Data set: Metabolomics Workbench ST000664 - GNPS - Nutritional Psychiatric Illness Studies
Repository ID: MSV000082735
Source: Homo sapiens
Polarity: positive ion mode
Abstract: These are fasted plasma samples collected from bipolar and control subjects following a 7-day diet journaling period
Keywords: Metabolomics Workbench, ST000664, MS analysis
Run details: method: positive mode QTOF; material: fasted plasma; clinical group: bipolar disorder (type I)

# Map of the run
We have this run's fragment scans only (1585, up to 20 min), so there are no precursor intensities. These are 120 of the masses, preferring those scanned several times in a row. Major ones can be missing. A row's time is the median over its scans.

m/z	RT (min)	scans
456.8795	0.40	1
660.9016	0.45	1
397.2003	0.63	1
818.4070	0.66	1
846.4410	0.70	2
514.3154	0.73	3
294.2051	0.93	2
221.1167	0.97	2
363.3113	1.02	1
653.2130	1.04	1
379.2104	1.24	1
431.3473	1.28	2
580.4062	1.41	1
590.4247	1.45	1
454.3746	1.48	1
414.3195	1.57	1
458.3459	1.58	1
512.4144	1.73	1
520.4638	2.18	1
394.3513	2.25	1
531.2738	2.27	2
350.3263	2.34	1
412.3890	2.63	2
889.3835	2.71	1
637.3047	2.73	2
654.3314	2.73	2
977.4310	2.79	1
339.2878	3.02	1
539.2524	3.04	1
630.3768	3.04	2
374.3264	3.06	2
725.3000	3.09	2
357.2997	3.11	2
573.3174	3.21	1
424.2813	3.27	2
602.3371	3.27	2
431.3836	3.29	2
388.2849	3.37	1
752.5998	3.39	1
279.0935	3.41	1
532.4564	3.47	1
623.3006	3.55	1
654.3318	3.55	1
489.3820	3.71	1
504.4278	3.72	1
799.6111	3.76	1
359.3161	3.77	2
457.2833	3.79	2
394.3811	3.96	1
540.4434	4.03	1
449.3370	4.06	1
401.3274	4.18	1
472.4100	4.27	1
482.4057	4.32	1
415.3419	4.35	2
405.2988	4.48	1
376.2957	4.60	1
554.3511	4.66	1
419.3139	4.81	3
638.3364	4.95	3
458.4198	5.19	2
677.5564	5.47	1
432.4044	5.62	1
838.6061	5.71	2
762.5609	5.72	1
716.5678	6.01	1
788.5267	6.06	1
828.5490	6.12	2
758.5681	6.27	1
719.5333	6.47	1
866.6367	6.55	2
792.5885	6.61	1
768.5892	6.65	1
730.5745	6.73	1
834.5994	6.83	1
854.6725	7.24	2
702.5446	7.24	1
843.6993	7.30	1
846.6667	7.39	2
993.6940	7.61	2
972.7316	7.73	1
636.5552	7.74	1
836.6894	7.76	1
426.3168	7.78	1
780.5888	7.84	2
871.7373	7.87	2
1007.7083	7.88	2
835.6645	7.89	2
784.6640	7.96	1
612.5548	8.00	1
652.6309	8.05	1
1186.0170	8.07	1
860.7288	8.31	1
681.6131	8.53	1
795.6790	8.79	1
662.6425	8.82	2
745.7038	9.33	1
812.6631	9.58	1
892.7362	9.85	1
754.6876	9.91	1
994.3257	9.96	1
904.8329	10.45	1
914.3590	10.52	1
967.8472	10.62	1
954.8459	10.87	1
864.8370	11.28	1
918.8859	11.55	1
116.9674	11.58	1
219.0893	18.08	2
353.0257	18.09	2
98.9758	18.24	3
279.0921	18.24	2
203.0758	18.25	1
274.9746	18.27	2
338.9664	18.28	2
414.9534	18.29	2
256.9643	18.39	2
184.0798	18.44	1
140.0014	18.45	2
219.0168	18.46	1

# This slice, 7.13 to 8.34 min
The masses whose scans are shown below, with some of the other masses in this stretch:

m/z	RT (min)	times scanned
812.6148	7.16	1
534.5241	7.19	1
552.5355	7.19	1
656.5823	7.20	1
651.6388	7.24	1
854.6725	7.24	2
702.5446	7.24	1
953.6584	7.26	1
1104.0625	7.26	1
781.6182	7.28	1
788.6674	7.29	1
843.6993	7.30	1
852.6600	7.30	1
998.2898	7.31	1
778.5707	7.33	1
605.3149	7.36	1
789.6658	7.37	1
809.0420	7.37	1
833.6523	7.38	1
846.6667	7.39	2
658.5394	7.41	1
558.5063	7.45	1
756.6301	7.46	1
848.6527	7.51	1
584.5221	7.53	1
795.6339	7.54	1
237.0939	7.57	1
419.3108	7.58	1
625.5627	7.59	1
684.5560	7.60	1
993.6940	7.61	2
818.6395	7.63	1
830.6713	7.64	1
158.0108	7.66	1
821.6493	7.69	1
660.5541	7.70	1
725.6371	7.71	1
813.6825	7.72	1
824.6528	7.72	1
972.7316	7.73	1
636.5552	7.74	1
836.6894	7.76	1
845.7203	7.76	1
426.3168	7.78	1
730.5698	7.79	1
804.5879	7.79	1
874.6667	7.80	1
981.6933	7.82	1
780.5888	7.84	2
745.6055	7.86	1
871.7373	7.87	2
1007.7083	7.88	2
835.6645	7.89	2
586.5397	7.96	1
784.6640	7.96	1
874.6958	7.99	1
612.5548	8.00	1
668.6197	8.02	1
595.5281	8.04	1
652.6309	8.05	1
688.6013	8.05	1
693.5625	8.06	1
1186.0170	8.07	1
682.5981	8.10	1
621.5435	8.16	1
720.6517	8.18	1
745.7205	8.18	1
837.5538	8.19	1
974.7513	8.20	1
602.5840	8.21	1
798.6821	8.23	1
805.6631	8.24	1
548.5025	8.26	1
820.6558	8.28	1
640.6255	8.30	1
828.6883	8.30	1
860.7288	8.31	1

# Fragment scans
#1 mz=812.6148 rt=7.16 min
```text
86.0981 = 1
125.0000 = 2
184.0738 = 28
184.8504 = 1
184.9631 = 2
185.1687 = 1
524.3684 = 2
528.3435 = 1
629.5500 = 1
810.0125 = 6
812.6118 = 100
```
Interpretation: PC 38:3, C46H86NO8P, [M+H]+; phosphatidylcholine by its class-specific fragments. Sum composition; the individual chains are not resolved.
Fragment ions:
m/z 812.6118 C46H87NO8P+ precursor
m/z 184.0738 C5H15NO4P+
m/z 125.0000 C2H6O4P+

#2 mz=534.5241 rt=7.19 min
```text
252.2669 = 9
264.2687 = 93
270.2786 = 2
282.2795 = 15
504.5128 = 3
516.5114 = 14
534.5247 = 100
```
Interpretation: The ion is C35H68NO2+. Estimated probability 1.00. Class: Sphingolipids.
Fragment ions:
m/z 534.5247 C35H68NO2+ precursor
m/z 282.2795 C18H36NO+
m/z 264.2687 C18H34N+

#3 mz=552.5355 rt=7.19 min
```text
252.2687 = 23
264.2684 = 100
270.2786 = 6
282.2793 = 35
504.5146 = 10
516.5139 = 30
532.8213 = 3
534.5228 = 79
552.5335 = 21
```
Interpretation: Cer 18:1;O2/17:0, C35H69NO3, [M+H]+; ceramide by its class-specific fragments.
Fragment ions:
m/z 552.5335 C35H70NO3+ precursor
m/z 534.5228 C35H68NO2+
m/z 516.5139 C35H66NO+
m/z 504.5146 C34H66NO+
m/z 282.2793 C18H36NO+
m/z 270.2786 C17H36NO+
m/z 264.2684 C18H34N+
m/z 252.2687 C17H34N+

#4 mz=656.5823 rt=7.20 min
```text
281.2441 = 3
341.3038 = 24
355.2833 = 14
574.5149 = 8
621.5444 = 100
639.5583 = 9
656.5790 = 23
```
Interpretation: Ion formula probably C39H78NO6+.
Fragment ions:
m/z 656.5790 C39H78NO6+ precursor
m/z 639.5583 C39H75O6+
m/z 621.5444 C39H73O5+
m/z 355.2833 C21H39O4+
m/z 341.3038 C21H41O3+

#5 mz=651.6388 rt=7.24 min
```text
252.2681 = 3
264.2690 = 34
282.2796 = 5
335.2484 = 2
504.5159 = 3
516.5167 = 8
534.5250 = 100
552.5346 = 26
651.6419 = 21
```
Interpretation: [M+NH4]+ of Cer 41:2;O2, C41H79NO3. Estimated probability 0.91.
Fragment ions:
m/z 651.6419 C41H83N2O3+ precursor
m/z 552.5346 C35H70NO3+
m/z 534.5250 C35H68NO2+
m/z 282.2796 C18H36NO+
m/z 264.2690 C18H34N+

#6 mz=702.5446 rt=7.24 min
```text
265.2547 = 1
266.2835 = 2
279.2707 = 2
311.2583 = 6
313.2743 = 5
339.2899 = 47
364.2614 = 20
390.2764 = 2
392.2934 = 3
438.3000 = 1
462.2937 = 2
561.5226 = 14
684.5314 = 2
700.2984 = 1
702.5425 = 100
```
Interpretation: Ion C39H77NO7P+, likely [M+H]+ of C39H76NO7P; structure open. Estimated probability 1.00. Class: Glycerophospholipids.
Fragment ions:
m/z 702.5425 C39H77NO7P+ precursor
m/z 561.5226 C37H69O3+
m/z 392.2934 C20H43NO4P+
m/z 390.2764 C20H41NO4P+
m/z 364.2614 C18H39NO4P+
m/z 339.2899 C21H39O3+
m/z 313.2743 C19H37O3+
m/z 311.2583 C19H35O3+

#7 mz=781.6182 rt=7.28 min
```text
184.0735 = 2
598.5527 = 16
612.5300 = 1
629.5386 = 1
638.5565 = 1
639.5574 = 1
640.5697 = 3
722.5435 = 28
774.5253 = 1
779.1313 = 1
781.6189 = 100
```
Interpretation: Ion C43H87N2NaO6P+, likely [M+Na]+ of C43H87N2O6P; structure open. Estimated probability 0.90.
Fragment ions:
m/z 781.6189 C43H87N2NaO6P+ precursor
m/z 722.5435 C40H78NNaO6P+

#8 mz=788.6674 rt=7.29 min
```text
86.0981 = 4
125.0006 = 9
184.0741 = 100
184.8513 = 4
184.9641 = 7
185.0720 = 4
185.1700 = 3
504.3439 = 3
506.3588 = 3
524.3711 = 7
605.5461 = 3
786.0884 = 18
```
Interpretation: Ion C44H91N3O6P+, likely [M+NH4]+ of C44H87N2O6P; structure open. Estimated probability 0.92. Class: Sphingolipids.
Fragment ions:
m/z 184.0741 C5H15NO4P+
m/z 125.0006 C2H6O4P+

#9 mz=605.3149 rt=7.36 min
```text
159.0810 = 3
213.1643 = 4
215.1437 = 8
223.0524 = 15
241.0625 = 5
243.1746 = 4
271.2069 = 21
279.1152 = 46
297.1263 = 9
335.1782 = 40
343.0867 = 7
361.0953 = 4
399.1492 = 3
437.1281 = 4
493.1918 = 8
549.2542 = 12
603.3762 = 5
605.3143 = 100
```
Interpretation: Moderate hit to Bis (2,4-di-tert-butylphenyl) pentaerythritol diphosphite, CC(C)(C)c1ccc(OP2OCC3(CO2)COP(Oc2ccc(C(C)(C)C)cc2C(C)(C)C)OC3)c(C(C)(C)C)c1; C33H50O6P2 as [M+H]+. The formula is firmer than the structure.
Fragment ions:
m/z 605.3143 C33H51O6P2+ precursor
m/z 279.1152 C15H20O3P+
m/z 271.2069 C19H27O+
m/z 243.1746 C17H23O+
m/z 223.0524 C11H12O3P+
m/z 215.1437 C15H19O+
m/z 213.1643 C16H21+
m/z 159.0810 C11H11O+

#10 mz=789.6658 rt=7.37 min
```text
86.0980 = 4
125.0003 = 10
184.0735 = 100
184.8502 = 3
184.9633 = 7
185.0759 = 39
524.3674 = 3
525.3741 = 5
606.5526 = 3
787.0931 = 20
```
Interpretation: Probably SM 39:2;O2, C44H87N2O6P, as [M+NH4]+. The selected precursor is its M+1 isotope peak. Estimated probability 0.78.

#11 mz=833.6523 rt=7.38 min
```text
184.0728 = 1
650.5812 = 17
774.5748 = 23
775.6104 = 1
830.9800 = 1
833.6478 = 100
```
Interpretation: [M+Na]+ of SM 42:3;O2, C47H91N2O6P. Estimated probability 0.97.
Fragment ions:
m/z 833.6478 C47H91N2NaO6P+ precursor
m/z 774.5748 C44H82NNaO6P+

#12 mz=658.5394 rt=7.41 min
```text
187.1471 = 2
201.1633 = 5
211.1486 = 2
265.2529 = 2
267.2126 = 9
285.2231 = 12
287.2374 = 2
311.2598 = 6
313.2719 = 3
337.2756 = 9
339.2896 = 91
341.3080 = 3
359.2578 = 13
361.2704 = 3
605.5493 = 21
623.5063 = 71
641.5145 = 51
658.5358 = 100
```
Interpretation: Lipid: DG 18:1_20:5 (C41H68O5, [M+NH4]+). Chain lengths come from the fragments; sn-positions and double-bond positions are open.
Fragment ions:
m/z 658.5358 C41H72NO5+ precursor
m/z 641.5145 C41H69O5+
m/z 623.5063 C41H67O4+
m/z 359.2578 C23H35O3+
m/z 339.2896 C21H39O3+
m/z 337.2756 C21H37O3+
m/z 311.2598 C19H35O3+
m/z 285.2231 C20H29O+
m/z 267.2126 C20H27+
m/z 201.1633 C15H21+

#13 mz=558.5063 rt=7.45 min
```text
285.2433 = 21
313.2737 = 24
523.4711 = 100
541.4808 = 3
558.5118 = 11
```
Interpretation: Lipid: DG 14:0_16:0 (C33H64O5, [M+NH4]+).
Fragment ions:
m/z 558.5118 C33H68NO5+ precursor
m/z 523.4711 C33H63O4+
m/z 313.2737 C19H37O3+
m/z 285.2433 C17H33O3+

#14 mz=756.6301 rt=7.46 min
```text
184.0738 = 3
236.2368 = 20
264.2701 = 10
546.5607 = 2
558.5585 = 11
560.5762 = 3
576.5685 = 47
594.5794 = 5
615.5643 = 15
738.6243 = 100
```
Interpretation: Ion C44H86NO8+, likely [M+H]+ of C44H85NO8; structure open. Estimated probability 0.99. Class: Sphingolipids.
Fragment ions:
m/z 738.6243 C44H84NO7+
m/z 594.5794 C38H76NO3+
m/z 576.5685 C42H72+•
m/z 558.5585 C38H72NO+
m/z 264.2701 C18H34N+
m/z 236.2368 C16H30N+

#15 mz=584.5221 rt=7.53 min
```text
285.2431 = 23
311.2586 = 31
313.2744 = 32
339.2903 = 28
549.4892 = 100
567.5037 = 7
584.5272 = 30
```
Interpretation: diacylglycerol; DG 32:1; C35H66O5; [M+NH4]+. Only the total of carbons and double bonds is known.
Fragment ions:
m/z 584.5272 C35H70NO5+ precursor
m/z 567.5037 C35H67O5+
m/z 549.4892 C35H65O4+
m/z 339.2903 C21H39O3+
m/z 313.2744 C19H37O3+
m/z 311.2586 C19H35O3+
m/z 285.2431 C17H33O3+

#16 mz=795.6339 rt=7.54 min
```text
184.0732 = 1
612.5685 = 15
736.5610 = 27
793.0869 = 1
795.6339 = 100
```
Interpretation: Ion C44H89N2NaO6P+, likely [M+Na]+ of C44H89N2O6P; structure open. Estimated probability 0.95. Class: Sphingolipids.
Fragment ions:
m/z 795.6339 C44H89N2NaO6P+ precursor
m/z 736.5610 C41H80NNaO6P+

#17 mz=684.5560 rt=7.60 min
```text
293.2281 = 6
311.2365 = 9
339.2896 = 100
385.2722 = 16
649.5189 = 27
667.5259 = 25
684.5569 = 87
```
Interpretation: The fragments point to diacylglycerol: DG 18:1_22:6, C43H70O5, [M+NH4]+. Double-bond positions are not determined.
Fragment ions:
m/z 684.5569 C43H74NO5+ precursor
m/z 649.5189 C43H69O4+
m/z 385.2722 C25H37O3+
m/z 339.2896 C21H39O3+
m/z 311.2365 C22H31O+
m/z 293.2281 C22H29+

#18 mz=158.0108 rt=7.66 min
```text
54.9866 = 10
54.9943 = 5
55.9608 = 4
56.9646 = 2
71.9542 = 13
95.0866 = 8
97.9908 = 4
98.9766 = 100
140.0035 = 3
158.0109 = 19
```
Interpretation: Reads as inorganic or metal-containing ion. Estimated probability 0.80.

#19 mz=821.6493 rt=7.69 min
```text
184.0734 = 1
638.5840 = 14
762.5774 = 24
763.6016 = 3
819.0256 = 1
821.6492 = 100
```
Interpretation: Ion C46H91N2NaO6P+, likely [M+Na]+ of C46H91N2O6P; structure open. Estimated probability 0.98. Class: Sphingolipids.
Fragment ions:
m/z 821.6492 C46H91N2NaO6P+ precursor
m/z 763.6016 C44H85NaO6P+
m/z 762.5774 C43H82NNaO6P+

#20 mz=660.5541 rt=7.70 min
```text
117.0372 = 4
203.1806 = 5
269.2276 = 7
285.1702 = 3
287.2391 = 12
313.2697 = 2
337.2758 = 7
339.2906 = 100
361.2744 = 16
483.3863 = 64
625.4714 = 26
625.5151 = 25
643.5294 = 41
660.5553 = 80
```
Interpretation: Fragments are those of a diacylglycerol. Mass fits DG 18:1_20:4, C41H70O5, as [M+NH4]+.
Fragment ions:
m/z 660.5553 C41H74NO5+ precursor
m/z 643.5294 C41H71O5+
m/z 361.2744 C23H37O3+
m/z 339.2906 C21H39O3+
m/z 337.2758 C21H37O3+
m/z 287.2391 C20H31O+
m/z 269.2276 C20H29+
m/z 203.1806 C15H23+

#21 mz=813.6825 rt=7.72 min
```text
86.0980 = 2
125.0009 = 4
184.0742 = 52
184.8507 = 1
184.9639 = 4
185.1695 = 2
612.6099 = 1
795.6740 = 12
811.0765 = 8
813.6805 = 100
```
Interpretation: Fragments are those of a sphingomyelin. Mass fits SM 42:2;O2, C47H93N2O6P, as [M+H]+. Only the total of carbons and double bonds is known.
Fragment ions:
m/z 813.6805 C47H94N2O6P+ precursor
m/z 795.6740 C47H92N2O5P+
m/z 184.0742 C5H15NO4P+
m/z 125.0009 C2H6O4P+

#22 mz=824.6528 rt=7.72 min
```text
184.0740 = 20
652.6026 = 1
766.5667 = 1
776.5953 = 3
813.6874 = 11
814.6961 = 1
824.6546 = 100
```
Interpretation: Lipid: PC O-40:4 (C48H90NO7P, [M+H]+). Sum composition; the individual chains are not resolved.
Fragment ions:
m/z 824.6546 C48H91NO7P+ precursor
m/z 776.5953 C46H83NO6P+
m/z 652.6026 C44H78NO2+
m/z 184.0740 C5H15NO4P+

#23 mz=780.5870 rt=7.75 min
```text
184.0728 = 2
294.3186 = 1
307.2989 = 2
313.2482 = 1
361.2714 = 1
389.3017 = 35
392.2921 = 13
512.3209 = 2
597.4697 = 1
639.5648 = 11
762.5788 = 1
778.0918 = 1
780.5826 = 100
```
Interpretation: Precursor ion composition C45H83NO7P+; no structure assigned.
Fragment ions:
m/z 392.2921 C20H43NO4P+
m/z 307.2989 C21H39O+
m/z 184.0728 C5H15NO4P+

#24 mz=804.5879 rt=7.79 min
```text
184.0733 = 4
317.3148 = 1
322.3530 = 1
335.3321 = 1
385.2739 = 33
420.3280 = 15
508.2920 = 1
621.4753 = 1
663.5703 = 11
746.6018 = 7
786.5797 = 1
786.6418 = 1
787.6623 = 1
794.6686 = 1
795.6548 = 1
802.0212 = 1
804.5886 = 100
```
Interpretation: The ion is C47H83NO7P+. Estimated probability 0.95.
Fragment ions:
m/z 804.5886 C47H83NO7P+ precursor
m/z 786.5797 C47H81NO6P+
m/z 746.6018 C46H83O5P+•
m/z 184.0733 C5H15NO4P+

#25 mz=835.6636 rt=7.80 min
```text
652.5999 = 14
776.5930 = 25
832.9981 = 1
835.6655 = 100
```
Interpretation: [M+Na]+ of SM 42:2;O2, C47H93N2O6P. Estimated probability 0.99.
Fragment ions:
m/z 835.6655 C47H93N2NaO6P+ precursor
m/z 776.5930 C44H84NNaO6P+

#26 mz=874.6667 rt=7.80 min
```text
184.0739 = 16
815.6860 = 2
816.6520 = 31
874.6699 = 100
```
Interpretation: [M+H]+ of PC O-44:7, C52H92NO7P (rule-based lipid annotation).
Fragment ions:
m/z 874.6699 C52H93NO7P+ precursor
m/z 184.0739 C5H15NO4P+

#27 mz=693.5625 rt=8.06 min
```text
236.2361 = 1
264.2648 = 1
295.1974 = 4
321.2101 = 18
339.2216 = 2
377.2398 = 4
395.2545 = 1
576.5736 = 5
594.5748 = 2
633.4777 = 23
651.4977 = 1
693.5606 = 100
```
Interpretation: Ion formula probably C40H78NaO7+. This ion alone may not settle the call.

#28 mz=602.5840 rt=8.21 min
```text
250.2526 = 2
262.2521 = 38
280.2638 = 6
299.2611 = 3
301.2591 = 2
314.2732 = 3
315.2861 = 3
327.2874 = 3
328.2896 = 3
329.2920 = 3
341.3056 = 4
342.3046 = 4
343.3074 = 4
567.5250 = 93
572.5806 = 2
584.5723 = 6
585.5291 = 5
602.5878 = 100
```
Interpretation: Ion formula probably C40H76NO2+. A better scan would help confirm this.

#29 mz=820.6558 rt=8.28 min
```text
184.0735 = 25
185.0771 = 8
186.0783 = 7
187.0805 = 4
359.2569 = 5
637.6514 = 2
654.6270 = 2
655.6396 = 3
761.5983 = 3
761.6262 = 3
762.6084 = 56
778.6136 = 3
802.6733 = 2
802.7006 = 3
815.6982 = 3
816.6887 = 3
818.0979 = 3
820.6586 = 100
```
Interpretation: Ion formula probably C47H92NNaO6P+. This ion alone may not settle the call.

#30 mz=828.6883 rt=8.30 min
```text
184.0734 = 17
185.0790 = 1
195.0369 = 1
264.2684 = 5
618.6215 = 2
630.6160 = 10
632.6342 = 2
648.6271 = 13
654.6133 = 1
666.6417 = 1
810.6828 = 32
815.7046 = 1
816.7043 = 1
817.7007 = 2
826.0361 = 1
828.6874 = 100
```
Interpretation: Precursor loses H2O to 810.6828, C6H12O6 to 648.6271.

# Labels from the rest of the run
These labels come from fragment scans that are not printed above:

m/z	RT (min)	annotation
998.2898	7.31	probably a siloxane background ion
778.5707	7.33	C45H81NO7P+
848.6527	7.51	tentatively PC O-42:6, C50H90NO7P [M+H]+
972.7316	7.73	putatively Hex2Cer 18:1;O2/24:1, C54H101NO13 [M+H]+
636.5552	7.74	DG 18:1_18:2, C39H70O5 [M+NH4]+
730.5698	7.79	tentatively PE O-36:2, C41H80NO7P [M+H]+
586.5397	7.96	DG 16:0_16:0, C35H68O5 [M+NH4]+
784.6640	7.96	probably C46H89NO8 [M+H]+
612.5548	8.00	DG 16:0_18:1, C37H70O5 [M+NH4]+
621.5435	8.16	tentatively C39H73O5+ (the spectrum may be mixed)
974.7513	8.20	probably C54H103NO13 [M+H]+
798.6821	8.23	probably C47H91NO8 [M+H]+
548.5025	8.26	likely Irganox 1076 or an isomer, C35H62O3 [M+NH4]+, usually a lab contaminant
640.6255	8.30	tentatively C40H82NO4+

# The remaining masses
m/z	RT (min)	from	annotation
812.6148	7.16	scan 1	PC 38:3, C46H86NO8P [M+H]+
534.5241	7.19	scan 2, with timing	probably [M+H-H2O]+ of the molecule that gives 552.5355 (Cer 18:1;O2/17:0)
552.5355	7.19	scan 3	Cer 18:1;O2/17:0, C35H69NO3 [M+H]+
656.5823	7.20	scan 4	tentatively C39H78NO6+
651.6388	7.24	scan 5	Cer 41:2;O2, C41H79NO3 [M+NH4]+
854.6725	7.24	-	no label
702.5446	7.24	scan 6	probably C39H76NO7P [M+H]+
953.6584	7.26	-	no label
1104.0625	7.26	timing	probably [2M+H]+ of the molecule that gives 552.5355 (Cer 18:1;O2/17:0)
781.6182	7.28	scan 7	probably C43H87N2O6P [M+Na]+
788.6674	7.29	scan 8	probably C44H87N2O6P [M+NH4]+
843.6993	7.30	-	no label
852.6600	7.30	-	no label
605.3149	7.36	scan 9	tentatively Bis (2,4-di-tert-butylphenyl) pentaerythritol diphosphite or an isomer, C33H50O6P2 [M+H]+, usually a lab contaminant
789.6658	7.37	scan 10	perhaps an isotope peak of C44H91N3O6P+
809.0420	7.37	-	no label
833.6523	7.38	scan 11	SM 42:3;O2, C47H91N2O6P [M+Na]+
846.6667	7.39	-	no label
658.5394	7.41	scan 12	DG 18:1_20:5, C41H68O5 [M+NH4]+
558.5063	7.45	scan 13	DG 14:0_16:0, C33H64O5 [M+NH4]+
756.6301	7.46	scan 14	probably C44H85NO8 [M+H]+
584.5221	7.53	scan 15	DG 32:1, C35H66O5 [M+NH4]+
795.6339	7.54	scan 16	probably C44H89N2O6P [M+Na]+
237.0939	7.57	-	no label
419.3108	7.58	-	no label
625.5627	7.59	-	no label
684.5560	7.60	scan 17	DG 18:1_22:6, C43H70O5 [M+NH4]+
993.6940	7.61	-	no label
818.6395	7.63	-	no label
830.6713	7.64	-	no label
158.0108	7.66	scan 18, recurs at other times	probably an inorganic or metal-containing ion (perhaps background, or a peak's tail)
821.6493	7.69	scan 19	probably C46H91N2O6P [M+Na]+
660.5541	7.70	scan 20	DG 18:1_20:4, C41H70O5 [M+NH4]+
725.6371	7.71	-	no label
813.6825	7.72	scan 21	SM 42:2;O2, C47H93N2O6P [M+H]+
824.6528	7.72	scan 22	PC O-40:4, C48H90NO7P [M+H]+
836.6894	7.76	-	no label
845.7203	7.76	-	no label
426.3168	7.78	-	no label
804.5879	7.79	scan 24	C47H83NO7P+
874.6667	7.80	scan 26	PC O-44:7, C52H92NO7P [M+H]+
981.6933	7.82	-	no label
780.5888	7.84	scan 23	C45H83NO7P+
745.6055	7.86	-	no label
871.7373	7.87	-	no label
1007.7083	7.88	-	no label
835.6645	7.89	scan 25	SM 42:2;O2, C47H93N2O6P [M+Na]+
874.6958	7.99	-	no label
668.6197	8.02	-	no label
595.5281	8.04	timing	probably [M+H]+ of the molecule that gives 612.5548 (DG 16:0_18:1)
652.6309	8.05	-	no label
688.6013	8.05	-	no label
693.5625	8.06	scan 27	tentatively C40H78NaO7+
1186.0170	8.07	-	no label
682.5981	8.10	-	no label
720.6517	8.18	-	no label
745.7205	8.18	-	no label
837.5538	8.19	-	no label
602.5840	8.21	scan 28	tentatively C40H76NO2+
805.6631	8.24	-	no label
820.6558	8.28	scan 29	tentatively C47H92NNaO6P+
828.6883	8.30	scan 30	no label
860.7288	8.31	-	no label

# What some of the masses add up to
- At 7.19 min, 3 masses probably come from one molecule, Cer 18:1;O2/17:0 (C35H69NO3): 552.5355 [M+H]+, 534.5241 [M+H-H2O]+ and 1104.0625 [2M+H]+.
- At 8.00 min, 2 masses probably come from one molecule, DG 16:0_18:1 (C37H70O5): 612.5548 [M+NH4]+ and 595.5281 [M+H]+.